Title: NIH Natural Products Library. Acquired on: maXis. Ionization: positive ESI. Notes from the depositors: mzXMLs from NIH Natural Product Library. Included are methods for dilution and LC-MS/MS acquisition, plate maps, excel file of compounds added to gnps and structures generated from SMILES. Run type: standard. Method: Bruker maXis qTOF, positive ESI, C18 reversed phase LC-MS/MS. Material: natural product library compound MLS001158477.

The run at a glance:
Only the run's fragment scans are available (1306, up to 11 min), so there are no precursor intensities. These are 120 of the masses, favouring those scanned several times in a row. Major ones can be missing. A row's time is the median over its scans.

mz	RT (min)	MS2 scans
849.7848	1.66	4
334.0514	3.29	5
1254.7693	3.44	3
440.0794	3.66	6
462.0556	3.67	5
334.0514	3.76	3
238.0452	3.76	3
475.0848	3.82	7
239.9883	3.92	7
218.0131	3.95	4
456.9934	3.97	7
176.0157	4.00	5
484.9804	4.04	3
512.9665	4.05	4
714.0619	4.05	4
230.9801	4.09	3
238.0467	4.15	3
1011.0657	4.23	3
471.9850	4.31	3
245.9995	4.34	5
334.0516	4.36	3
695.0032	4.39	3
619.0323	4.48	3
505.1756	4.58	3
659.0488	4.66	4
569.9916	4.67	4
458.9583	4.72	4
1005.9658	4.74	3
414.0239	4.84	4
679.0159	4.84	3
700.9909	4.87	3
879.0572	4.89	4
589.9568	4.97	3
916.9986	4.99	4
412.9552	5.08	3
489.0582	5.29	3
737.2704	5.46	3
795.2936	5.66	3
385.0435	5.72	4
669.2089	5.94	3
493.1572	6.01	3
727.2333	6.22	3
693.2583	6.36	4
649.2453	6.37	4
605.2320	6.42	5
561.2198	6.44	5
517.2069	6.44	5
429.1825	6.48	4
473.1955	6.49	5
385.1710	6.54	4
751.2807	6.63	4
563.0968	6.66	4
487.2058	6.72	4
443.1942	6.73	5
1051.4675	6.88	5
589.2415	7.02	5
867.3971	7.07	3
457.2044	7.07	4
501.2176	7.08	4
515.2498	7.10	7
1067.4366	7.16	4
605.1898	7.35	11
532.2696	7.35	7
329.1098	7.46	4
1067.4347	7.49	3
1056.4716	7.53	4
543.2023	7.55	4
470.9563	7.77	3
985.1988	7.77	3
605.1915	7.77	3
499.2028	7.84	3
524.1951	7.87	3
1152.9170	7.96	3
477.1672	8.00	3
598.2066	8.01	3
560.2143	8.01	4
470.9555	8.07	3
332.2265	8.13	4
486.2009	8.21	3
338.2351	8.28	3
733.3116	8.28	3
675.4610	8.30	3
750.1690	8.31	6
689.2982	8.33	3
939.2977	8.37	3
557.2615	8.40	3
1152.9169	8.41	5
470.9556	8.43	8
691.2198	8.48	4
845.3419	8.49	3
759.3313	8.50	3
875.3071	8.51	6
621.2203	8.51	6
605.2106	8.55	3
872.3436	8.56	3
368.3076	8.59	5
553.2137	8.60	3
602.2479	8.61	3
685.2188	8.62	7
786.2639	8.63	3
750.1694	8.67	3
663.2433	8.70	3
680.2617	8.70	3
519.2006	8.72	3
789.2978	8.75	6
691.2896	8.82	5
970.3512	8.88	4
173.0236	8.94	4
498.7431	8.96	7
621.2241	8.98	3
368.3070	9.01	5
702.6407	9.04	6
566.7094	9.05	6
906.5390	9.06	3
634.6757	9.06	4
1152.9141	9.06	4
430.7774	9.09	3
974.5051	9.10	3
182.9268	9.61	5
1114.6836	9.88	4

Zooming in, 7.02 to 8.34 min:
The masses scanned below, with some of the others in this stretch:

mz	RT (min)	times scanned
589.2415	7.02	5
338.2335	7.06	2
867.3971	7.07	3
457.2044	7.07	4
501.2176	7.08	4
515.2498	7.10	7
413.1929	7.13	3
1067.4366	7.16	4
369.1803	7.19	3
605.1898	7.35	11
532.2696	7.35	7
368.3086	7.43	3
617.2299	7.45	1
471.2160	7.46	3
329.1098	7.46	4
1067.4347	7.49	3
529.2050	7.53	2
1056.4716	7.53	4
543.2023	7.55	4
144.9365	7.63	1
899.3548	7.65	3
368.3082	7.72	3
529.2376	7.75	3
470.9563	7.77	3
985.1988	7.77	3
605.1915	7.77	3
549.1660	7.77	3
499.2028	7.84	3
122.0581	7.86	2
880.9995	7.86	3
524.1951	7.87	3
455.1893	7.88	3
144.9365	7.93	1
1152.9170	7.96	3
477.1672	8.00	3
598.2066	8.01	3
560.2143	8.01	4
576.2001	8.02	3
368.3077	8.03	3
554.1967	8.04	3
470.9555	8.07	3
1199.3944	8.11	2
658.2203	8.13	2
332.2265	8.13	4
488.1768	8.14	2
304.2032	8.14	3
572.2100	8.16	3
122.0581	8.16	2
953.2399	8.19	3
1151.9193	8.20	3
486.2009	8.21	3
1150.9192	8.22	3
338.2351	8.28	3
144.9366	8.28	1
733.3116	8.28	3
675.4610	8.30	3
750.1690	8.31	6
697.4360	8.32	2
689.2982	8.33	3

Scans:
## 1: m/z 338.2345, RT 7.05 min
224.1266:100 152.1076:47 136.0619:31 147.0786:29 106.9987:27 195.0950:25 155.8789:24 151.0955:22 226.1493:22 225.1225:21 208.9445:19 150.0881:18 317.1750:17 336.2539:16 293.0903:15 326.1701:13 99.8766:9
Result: Likely formula C19H31NO4 ([M+H]+, ion C19H32NO4+). This scan alone may not settle the call. Estimated probability 0.73.
Peak assignments:
- 224.1266 C12H18NO3+
- 152.1076 C9H14NO+
- 151.0955 C6H15O4+
- 136.0619 C4H10NO4+

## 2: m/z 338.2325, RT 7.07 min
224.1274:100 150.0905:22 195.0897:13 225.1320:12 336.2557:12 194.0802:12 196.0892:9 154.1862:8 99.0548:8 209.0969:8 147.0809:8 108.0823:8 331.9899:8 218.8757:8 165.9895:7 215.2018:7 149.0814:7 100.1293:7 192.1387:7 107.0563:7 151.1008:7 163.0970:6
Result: Likely formula C19H31NO4 ([M+H]+, ion C19H32NO4+). Estimated probability 0.79.
Peak assignments:
- 224.1274 C12H18NO3+
- 215.2018 C13H27O2+
- 194.0802 C10H12NO3+
- 192.1387 C12H18NO+
- 163.0970 C7H15O4+
- 150.0905 C9H12NO+
- 149.0814 C6H13O4+
- 147.0809 C10H11O+
- 108.0823 C7H10N+

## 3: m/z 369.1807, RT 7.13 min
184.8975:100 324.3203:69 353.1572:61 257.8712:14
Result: Ion formula probably C21H25N2O4+. This scan alone may not settle the call.

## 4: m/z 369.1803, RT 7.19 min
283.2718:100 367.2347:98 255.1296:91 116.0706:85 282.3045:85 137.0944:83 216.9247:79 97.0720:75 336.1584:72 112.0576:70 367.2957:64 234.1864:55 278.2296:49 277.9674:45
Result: Ion formula probably C21H25N2O4+. This scan alone may not settle the call. Some main peaks are unassigned, so the spectrum may be mixed.

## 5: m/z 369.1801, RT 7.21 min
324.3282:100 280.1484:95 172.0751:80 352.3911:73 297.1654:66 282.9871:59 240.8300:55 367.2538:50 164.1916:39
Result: Ion formula probably C21H25N2O4+.

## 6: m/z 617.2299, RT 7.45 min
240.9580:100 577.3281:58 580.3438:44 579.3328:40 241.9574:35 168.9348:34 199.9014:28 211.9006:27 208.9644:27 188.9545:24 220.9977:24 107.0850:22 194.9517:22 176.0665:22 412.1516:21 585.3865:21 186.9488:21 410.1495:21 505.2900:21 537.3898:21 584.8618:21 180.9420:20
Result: No confident match or formula.

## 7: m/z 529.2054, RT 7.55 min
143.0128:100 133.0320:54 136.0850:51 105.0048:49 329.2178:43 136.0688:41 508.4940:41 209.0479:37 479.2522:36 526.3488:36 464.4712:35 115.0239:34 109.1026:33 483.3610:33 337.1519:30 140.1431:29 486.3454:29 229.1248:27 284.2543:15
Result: Low-mass fragments fit 140.1431 C9H18N+, 109.1026 C8H13+.

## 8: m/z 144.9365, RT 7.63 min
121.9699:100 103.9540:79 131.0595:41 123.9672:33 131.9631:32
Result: Likely inorganic or metal-containing ion. This scan alone may not settle the call. Estimated probability 0.73.

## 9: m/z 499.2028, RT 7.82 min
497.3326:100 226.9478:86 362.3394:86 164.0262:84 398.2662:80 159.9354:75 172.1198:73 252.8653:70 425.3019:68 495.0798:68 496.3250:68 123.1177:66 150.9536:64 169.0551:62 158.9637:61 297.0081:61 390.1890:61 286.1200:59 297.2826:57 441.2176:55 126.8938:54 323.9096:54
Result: Low-mass fragments fit 123.1177 C9H15+.

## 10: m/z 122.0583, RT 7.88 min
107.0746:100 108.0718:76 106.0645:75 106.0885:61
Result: Ion formula probably C7H8NO+. This scan alone may not settle the call. Some main peaks are unassigned, so the spectrum may be mixed.

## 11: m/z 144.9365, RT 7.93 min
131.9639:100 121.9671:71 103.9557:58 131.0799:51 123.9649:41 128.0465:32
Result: Likely inorganic or metal-containing ion. Estimated probability 0.80.

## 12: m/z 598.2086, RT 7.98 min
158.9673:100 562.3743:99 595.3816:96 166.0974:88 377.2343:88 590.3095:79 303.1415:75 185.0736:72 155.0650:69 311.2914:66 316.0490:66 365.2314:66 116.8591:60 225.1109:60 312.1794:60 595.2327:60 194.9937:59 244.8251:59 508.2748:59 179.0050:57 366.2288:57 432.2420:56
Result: Ion formula probably C27H36NO14+. This scan alone may not settle the call.

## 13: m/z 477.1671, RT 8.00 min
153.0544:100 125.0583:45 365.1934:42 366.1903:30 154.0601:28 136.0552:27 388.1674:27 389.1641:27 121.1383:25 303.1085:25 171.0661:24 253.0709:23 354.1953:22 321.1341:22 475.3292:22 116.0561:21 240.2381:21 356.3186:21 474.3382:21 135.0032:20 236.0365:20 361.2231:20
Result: No annotation.

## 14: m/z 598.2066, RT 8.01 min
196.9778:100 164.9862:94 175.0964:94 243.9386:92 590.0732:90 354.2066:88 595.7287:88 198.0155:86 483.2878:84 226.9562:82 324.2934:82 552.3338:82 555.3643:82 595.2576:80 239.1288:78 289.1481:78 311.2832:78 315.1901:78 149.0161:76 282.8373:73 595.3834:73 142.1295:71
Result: Ion formula probably C27H36NO14+. This scan alone may not settle the call.

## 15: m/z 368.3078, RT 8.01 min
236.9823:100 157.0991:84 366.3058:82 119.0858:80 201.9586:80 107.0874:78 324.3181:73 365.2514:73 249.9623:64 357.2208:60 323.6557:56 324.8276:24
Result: Losses from the precursor: CO2 to 324.3181. Low-mass fragments fit 107.0874 C8H11+.

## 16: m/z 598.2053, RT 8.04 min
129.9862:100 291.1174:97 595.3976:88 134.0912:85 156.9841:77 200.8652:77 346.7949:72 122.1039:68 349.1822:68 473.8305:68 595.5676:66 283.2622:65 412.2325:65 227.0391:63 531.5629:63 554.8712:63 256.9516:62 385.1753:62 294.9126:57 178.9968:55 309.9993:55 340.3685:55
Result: Ion formula probably C27H36NO14+. This scan alone may not settle the call.

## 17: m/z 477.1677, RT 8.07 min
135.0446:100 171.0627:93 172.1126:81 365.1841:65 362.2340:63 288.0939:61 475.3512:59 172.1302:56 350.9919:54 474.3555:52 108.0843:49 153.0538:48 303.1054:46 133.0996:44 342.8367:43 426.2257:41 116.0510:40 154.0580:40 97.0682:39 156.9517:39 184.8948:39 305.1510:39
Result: Not annotated.

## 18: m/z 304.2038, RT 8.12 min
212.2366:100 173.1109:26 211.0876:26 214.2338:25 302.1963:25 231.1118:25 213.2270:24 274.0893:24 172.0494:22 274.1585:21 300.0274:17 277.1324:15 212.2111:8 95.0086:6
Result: Tentative formulas, best first: C15H31NO3P+, score 0.09.

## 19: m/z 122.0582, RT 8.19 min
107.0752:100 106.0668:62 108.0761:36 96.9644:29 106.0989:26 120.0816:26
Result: Ion formula probably C7H8NO+. Some main peaks are unassigned, so the spectrum may be mixed.

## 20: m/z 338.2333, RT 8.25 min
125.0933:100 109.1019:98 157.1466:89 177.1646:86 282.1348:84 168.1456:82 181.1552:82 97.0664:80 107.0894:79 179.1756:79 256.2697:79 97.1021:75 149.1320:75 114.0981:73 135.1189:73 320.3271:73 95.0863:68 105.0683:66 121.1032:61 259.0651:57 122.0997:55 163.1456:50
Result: Ion formula probably C19H32NO4+.

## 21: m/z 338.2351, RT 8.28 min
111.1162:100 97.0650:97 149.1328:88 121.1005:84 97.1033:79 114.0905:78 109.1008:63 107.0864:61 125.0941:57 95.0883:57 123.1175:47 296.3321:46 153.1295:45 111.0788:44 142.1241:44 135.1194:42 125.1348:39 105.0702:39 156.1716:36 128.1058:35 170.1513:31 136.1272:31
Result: Tentative formulas, best first: C19H32NO4+, score 0.14. Low-mass fragments fit 153.1295 C10H17O+, 111.1162 C8H15+, 107.0864 C8H11+, 97.1033 C7H13+.

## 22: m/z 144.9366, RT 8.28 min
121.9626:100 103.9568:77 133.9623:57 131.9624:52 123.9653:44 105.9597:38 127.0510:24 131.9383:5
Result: Likely inorganic or metal-containing ion. Estimated probability 0.80.

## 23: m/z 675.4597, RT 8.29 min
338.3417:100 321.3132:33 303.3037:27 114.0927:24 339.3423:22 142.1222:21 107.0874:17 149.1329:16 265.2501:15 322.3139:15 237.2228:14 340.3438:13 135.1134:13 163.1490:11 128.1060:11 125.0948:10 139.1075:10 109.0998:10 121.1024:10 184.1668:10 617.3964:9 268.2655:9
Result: Low-mass fragments fit 121.1024 C9H13+, 107.0874 C8H11+.

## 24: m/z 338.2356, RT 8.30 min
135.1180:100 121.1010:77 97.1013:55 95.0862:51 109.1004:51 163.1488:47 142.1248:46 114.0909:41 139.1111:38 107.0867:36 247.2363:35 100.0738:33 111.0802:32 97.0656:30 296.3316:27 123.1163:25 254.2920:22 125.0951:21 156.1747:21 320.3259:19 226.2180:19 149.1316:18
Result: Tentative formulas, best first: C19H32NO4+, score 0.14. Low-mass fragments fit 156.1747 C10H22N+, 142.1248 C8H16NO+, 135.1180 C10H15+, 107.0867 C8H11+, 97.1013 C7H13+.

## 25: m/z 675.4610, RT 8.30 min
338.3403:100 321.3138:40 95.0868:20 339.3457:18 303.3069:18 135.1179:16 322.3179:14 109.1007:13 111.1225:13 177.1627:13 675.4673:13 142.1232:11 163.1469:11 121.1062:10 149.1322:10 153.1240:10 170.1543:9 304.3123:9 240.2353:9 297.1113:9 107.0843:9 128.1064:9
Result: Low-mass fragments fit 135.1179 C10H15+, 95.0868 C7H11+.

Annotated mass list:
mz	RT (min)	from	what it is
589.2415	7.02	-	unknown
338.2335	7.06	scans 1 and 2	probably C19H31NO4 [M+H]+
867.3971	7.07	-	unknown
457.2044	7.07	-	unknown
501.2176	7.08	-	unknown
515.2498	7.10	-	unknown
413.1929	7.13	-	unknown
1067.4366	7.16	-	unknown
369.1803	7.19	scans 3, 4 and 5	tentatively C21H25N2O4+
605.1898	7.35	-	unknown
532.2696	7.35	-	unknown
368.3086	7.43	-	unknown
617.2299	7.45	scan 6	unknown
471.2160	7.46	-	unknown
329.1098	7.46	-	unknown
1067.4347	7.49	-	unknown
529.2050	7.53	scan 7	unknown
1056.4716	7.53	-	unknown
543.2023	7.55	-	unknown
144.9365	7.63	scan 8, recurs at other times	probably an inorganic or metal-containing ion (perhaps background, or a peak's tail)
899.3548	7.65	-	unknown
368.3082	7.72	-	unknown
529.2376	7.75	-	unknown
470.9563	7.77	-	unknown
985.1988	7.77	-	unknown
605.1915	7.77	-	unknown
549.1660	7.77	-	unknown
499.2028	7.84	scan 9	unknown
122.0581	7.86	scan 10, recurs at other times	tentatively C7H8NO+ (the spectrum may be mixed) (perhaps background, or a peak's tail)
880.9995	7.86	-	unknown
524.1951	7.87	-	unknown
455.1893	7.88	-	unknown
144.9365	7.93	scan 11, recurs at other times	probably an inorganic or metal-containing ion (perhaps background, or a peak's tail)
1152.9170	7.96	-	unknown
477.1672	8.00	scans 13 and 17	unknown
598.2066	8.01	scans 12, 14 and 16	tentatively C27H36NO14+
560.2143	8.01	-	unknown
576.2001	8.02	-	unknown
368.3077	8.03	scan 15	unknown
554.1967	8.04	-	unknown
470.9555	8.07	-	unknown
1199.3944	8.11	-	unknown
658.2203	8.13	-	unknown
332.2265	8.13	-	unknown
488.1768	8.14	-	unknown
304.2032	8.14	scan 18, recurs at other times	unknown (perhaps background, or a peak's tail)
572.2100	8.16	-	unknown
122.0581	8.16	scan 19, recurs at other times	tentatively C7H8NO+ (the spectrum may be mixed) (perhaps background, or a peak's tail)
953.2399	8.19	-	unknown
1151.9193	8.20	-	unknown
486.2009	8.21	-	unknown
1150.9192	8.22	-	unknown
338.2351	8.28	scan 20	tentatively C19H32NO4+
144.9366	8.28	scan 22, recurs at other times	probably an inorganic or metal-containing ion (perhaps background, or a peak's tail)
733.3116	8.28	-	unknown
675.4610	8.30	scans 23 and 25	unknown
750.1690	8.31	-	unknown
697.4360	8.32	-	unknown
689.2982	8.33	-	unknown